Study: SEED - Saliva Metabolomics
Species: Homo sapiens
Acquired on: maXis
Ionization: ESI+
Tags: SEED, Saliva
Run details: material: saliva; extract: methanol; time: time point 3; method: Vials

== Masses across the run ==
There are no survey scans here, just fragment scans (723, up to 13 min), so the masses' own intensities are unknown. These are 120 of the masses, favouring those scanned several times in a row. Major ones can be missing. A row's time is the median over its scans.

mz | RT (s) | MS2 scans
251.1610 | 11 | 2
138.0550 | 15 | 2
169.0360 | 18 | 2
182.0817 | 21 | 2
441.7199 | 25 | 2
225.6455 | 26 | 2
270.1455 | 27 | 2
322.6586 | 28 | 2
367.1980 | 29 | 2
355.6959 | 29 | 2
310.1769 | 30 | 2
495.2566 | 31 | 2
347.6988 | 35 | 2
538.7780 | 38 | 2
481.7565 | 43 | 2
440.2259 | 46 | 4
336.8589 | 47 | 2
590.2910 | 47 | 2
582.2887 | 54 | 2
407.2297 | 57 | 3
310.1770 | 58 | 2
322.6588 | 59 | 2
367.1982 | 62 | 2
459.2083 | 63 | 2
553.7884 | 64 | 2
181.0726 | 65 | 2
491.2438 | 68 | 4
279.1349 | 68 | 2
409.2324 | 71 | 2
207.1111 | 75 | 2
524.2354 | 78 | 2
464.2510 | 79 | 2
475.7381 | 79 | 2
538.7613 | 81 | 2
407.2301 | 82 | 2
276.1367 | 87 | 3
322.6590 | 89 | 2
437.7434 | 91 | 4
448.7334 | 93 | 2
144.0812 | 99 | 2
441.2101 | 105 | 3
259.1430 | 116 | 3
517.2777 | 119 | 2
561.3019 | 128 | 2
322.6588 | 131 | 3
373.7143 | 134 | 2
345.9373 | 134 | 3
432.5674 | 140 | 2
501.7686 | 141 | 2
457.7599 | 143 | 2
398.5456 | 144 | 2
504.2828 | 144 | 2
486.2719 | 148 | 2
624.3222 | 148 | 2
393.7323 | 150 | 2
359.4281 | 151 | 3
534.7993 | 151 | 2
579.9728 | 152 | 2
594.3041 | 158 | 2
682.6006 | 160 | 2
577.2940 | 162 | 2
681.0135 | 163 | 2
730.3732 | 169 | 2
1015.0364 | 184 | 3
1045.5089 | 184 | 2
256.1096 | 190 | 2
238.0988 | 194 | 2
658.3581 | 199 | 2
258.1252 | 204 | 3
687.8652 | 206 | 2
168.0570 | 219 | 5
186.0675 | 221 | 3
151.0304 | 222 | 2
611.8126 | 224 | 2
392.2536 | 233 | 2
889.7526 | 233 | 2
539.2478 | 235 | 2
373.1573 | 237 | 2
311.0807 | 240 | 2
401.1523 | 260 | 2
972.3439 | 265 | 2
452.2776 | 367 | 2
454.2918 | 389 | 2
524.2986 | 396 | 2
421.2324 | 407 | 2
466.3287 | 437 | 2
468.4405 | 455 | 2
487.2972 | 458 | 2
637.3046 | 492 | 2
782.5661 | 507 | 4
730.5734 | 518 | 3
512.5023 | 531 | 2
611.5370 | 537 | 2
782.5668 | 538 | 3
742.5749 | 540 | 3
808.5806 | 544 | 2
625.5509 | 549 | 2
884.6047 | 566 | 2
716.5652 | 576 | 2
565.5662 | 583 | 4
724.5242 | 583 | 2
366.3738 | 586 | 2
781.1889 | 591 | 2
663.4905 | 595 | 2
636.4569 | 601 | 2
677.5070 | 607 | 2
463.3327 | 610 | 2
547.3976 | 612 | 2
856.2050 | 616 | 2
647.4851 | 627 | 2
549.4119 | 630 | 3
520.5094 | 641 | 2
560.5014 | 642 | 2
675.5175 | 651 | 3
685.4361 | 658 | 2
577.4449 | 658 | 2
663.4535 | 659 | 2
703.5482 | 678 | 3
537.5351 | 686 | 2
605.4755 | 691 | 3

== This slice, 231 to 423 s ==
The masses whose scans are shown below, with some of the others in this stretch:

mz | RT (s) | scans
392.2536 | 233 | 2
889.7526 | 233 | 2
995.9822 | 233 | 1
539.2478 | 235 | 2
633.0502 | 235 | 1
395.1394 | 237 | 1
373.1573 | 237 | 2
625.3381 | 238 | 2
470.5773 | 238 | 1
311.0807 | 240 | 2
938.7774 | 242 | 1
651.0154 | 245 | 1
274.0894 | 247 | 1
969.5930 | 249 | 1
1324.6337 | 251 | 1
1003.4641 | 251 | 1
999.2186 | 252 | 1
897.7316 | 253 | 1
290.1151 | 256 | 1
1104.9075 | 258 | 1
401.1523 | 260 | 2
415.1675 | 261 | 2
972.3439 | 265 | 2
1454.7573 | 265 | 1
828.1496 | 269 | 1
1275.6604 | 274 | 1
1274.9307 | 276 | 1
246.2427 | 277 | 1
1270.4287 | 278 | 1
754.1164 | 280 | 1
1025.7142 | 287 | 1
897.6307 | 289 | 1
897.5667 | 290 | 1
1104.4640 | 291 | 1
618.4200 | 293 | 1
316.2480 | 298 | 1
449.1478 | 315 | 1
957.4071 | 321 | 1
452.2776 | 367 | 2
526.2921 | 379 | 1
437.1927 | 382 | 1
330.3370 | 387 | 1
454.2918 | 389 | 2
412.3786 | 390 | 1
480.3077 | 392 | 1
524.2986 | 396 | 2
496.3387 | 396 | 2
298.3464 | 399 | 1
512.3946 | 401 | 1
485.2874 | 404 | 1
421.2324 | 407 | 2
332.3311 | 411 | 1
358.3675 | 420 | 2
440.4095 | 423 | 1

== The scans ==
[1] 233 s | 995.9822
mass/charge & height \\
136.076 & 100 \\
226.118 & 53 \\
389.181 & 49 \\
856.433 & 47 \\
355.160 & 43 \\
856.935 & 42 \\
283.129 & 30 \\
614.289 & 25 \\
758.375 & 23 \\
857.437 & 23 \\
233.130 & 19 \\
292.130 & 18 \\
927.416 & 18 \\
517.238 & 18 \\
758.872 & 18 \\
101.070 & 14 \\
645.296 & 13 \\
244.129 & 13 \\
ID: Small ions: 101.070 C4H9N2O+.

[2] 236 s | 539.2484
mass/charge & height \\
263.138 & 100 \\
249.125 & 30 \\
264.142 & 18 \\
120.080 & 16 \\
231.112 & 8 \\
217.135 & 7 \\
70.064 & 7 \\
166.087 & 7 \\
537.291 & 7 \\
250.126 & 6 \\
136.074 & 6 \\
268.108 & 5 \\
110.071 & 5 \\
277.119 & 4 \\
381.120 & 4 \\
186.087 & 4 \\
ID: Assigned ions: 263.138 C14H19N2O3+, 249.125 C13H17N2O3+, 231.112 C13H15N2O2+, 120.080 C8H10N+. C28H35N4O7+; most likely C28H34N4O7 as [M+H]+. No structure assigned. Confidence 0.99.
Chance of each structure for C28H34N4O7 [M+H]+:
  19% NC(CCC(=O)O)C(=O)NC(Cc1ccccc1)C(=O)N1CCCC1C(=O)NC(Cc1ccccc1)C(=O)O (in silico)
  3% NC(CCC(=O)NC(Cc1ccccc1)C(=O)N1CCCC1C(=O)NC(Cc1ccccc1)C(=O)O)C(=O)O (in silico)
  78% none of these

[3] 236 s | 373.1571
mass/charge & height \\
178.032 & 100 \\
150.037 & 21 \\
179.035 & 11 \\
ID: Assigned product ions: 178.032 C9H8NOS+, 150.037 C8H8NS+. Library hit: Desacetyldiltiazem; C20H24N2O3S; [M+H]+; COc1ccc(C2Sc3ccccc3N(CCN(C)C)C(=O)C2O)cc1.

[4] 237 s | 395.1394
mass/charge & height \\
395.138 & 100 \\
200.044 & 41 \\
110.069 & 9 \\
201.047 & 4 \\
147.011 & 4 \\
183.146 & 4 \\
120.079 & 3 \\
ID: Elutes with scan 3, and the two masses fit one molecule, C20H24N2O3S, as [M+H]+ there and [M+Na]+ here. Best structure, with high confidence: Desacetyldiltiazem, COc1ccc(C2Sc3ccccc3N(CCN(C)C)C(=O)C2O)cc1 (C20H24N2O3S, [M+Na]+). This ion alone may not settle the call. Confidence 0.92.

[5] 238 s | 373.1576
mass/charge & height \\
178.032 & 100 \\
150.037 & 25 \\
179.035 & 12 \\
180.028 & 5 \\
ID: Assigned ions: 178.032 C9H8NOS+, 150.037 C8H8NS+. C20H24N2O3S, seen as [M+H]+. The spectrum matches Desacetyldiltiazem, COc1ccc(C2Sc3ccccc3N(CCN(C)C)C(=O)C2O)cc1 (MSI level 2).

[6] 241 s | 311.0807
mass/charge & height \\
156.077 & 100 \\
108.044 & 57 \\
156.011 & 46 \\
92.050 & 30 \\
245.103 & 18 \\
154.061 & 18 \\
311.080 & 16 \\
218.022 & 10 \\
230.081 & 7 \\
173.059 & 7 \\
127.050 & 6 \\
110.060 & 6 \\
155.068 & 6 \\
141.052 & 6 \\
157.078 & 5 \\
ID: Fragment formulas: 156.077 C6H10N3O2+, 156.011 C6H6NO2S+, 108.044 C6H6NO+, 92.050 C6H6N+. Putatively Sulfadimethoxine (C12H14N4O4S, [M+H]+): COc1cc(NS(=O)(=O)c2ccc(N)cc2)nc(OC)n1 Could also be Sulfadoxine (COc1ncnc(NS(=O)(=O)c2ccc(N)cc2)c1OC).

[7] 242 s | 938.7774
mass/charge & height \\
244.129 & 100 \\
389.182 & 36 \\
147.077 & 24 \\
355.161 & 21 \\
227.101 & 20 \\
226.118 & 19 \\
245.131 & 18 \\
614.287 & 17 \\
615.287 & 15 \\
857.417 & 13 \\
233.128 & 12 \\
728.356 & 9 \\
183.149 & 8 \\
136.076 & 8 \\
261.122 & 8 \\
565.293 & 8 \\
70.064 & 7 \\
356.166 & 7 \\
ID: Small ions: 70.064 C4H8N+.

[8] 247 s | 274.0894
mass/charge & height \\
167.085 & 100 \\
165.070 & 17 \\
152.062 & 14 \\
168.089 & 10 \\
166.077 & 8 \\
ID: Peaks explained: 167.085 C13H11+, 165.070 C13H9+. Ion formula C15H16NO2S+; adduct and structure open. Confidence 0.99.

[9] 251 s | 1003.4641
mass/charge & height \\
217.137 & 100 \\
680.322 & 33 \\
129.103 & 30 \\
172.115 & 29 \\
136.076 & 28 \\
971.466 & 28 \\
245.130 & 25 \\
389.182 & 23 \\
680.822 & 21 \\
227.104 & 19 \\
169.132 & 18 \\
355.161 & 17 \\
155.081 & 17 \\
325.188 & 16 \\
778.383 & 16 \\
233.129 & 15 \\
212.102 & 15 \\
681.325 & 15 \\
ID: No annotation.

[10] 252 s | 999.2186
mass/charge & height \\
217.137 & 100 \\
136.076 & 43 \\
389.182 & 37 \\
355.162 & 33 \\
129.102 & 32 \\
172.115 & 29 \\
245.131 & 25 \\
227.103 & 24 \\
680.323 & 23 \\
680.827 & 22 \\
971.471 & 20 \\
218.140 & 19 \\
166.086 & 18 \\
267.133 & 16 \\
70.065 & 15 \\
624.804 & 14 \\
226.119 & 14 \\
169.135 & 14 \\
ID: Small ions: 169.135 C9H17N2O+, 70.065 C4H8N+. Possible markers: 70.065 (proline immonium).

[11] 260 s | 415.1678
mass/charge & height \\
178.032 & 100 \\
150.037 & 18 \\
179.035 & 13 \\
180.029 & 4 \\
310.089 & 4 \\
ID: Fragments: 178.032 C9H8NOS+, 150.037 C8H8NS+. Neutral formula C22H26N2O4S ([M+H]+); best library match Diltiazem, SMILES c1cc(OC)ccc1C1Sc2ccccc2N(CCN(C)C)C(=O)C1OC(C)=O.

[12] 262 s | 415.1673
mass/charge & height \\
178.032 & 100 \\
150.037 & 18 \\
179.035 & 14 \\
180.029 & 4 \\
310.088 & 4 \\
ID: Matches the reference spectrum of Diltiazem. Formula C22H26N2O4S, ion [M+H]+, structure COc1ccc(C2Sc3ccccc3N(CCN(C)C)C(=O)C2OC(C)=O)cc1.

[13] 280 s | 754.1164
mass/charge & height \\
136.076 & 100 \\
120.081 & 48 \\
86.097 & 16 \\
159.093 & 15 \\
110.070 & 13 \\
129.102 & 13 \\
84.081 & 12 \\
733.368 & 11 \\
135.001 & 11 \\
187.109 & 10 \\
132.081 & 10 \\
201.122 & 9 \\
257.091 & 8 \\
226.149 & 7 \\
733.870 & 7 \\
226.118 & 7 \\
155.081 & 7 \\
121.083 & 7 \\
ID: Small ions: 132.081 C9H10N+, 120.081 C8H10N+, 86.097 C5H12N+, 84.081 C5H10N+. Possible markers: 120.081 (phenylalanine immonium), 86.097 (leucine or isoleucine immonium).

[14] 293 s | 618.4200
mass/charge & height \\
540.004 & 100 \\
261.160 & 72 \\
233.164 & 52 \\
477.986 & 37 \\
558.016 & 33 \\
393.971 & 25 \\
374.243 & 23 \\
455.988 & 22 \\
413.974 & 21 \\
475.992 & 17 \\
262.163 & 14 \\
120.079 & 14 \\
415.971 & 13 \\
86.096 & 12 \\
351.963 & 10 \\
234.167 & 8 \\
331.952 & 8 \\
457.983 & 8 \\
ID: C33H56N5O6+; most likely C33H55N5O6 as [M+H]+. No structure assigned. Much of the strong signal is not assigned to this ion.

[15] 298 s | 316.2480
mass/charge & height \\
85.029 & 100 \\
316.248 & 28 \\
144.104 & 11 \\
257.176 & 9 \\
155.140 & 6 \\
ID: Fragments: 257.176 C14H25O4+, 85.029 C4H5O2+. Ion formula C17H34NO4+; adduct and structure open. Confidence 1.00. Class: Fatty Acyls.

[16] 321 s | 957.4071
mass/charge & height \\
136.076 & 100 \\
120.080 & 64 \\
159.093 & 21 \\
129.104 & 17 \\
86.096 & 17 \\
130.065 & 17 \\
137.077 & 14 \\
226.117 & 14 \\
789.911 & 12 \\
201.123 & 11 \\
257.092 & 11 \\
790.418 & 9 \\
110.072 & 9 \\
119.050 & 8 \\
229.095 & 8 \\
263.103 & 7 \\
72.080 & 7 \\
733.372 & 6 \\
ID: Small ions: 129.104 C6H13N2O+, 86.096 C5H12N+, 72.080 C4H10N+. Possible markers: 86.096 (leucine or isoleucine immonium).

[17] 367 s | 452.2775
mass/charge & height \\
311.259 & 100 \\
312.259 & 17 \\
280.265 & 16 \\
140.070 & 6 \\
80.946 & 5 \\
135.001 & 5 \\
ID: Assigned ions: 311.259 C19H35O3+, 280.265 C18H34NO+, 140.070 C7H10NO2+. Lipid: LPE 16:1 (C21H42NO7P, [M+H]+).

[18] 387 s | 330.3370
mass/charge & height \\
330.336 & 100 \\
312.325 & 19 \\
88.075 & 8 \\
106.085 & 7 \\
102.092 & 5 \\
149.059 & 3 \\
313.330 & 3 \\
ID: Ion formula C20H44NO2+; adduct and structure open. Confidence 1.00.

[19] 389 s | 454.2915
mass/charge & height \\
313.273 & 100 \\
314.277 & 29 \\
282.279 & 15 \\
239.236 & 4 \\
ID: Fragments: 313.273 C19H37O3+, 282.279 C18H36NO+. [M+H]+ of LPE 16:0, C21H44NO7P (rule-based lipid annotation).

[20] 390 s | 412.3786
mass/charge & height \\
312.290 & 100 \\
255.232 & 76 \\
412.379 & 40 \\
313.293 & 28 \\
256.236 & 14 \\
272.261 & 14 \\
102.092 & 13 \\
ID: Fragment formulas: 312.290 C19H38NO2+, 272.261 C16H34NO2+, 255.232 C16H31O2+. C25H50NO3+; most likely C25H49NO3 as [M+H]+. No structure assigned. Confidence 0.92.
Chance of each structure for C25H49NO3 [M+H]+:
  20% CCCCCCCCCCCCCC(=O)OCCN1C(C)(C)CC(O)CC1(C)C (in silico)
  80% none of these

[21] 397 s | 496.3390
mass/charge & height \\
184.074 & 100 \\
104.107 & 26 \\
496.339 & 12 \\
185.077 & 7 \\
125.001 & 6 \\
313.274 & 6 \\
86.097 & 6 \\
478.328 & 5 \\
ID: Fragments: 478.328 C24H49NO6P+, 313.274 C19H37O3+, 184.074 C5H15NO4P+, 125.001 C2H6O4P+, 104.107 C5H14NO+, 86.097 C5H12N+. Fragments are those of a lysophosphatidylcholine. Mass fits LPC 16:0, C24H50NO7P, as [M+H]+.

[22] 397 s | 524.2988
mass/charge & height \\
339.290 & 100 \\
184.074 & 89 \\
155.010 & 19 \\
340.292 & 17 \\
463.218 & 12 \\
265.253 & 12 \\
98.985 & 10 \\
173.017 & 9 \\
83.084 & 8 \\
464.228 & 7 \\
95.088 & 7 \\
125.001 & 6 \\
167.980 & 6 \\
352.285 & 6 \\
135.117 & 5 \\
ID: Assigned ions: 339.290 C21H39O3+, 265.253 C18H33O+, 155.010 C3H8O5P+, 98.985 H4O4P+. Lipid LPS 18:1 (C24H46NO9P, [M+H]+); chains and positions are not fixed. Confidence 0.97.

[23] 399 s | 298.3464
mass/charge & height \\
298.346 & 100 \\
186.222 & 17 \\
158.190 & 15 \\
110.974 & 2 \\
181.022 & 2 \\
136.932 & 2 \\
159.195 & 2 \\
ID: Assigned product ions: 186.222 C12H28N+, 158.190 C10H24N+. Ion formula C20H44N+; adduct and structure open. Confidence 1.00.

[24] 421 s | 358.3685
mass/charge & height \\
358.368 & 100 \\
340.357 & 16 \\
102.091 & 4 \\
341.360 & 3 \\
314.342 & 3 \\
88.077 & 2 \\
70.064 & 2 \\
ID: Fragments: 340.357 C22H46NO+, 314.342 C20H44NO+. Ion formula C22H48NO2+; adduct and structure open. Confidence 1.00.

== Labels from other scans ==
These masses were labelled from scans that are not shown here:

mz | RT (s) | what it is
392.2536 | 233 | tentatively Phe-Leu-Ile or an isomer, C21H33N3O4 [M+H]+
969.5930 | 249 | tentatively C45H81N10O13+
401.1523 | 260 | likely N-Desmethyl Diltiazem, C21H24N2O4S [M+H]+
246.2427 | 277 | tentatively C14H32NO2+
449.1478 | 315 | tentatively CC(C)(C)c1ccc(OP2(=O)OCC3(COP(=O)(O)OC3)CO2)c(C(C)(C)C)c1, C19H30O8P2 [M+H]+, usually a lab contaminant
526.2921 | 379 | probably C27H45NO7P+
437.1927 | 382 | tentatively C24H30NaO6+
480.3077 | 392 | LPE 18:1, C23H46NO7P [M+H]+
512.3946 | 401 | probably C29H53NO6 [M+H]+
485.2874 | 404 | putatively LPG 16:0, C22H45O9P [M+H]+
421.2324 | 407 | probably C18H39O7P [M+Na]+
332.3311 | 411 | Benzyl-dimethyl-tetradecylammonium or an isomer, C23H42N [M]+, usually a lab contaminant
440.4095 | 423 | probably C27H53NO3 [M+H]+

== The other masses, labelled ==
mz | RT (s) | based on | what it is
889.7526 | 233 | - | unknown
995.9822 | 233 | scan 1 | unknown
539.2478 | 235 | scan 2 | probably C28H34N4O7 [M+H]+
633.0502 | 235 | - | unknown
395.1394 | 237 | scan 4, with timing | probably [M+Na]+ of the molecule that gives 373.1573 (putatively Desacetyldiltiazem)
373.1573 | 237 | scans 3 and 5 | putatively Desacetyldiltiazem, C20H24N2O3S [M+H]+
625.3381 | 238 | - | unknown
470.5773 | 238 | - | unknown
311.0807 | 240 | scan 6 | putatively Sulfadimethoxine or an isomer, C12H14N4O4S [M+H]+, often an added standard
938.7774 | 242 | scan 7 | unknown
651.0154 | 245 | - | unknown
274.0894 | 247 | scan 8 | C15H16NO2S+
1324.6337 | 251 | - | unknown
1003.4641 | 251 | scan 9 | unknown
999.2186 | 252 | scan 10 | unknown
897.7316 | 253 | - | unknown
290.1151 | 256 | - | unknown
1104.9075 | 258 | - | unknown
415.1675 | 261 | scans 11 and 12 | putatively Diltiazem, C22H26N2O4S [M+H]+
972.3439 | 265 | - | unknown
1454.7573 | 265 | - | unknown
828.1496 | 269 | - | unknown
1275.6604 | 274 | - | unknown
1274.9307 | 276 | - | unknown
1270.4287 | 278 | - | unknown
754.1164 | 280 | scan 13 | unknown
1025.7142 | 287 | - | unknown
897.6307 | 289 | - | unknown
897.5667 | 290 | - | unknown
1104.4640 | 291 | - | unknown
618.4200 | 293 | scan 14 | probably C33H55N5O6 [M+H]+ (the spectrum may be mixed)
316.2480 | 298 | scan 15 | C17H34NO4+
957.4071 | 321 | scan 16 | unknown
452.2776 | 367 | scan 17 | LPE 16:1, C21H42NO7P [M+H]+
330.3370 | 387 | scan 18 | C20H44NO2+
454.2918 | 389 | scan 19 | LPE 16:0, C21H44NO7P [M+H]+
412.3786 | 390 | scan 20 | probably C25H49NO3 [M+H]+
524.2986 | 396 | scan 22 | LPS 18:1, C24H46NO9P [M+H]+
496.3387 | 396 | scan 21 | LPC 16:0, C24H50NO7P [M+H]+
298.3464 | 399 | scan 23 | C20H44N+
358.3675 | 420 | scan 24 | C22H48NO2+

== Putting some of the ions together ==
- At 237 s, 2 masses probably come from one molecule, putatively Desacetyldiltiazem (C20H24N2O3S): 373.1573 [M+H]+ and 395.1394 [M+Na]+.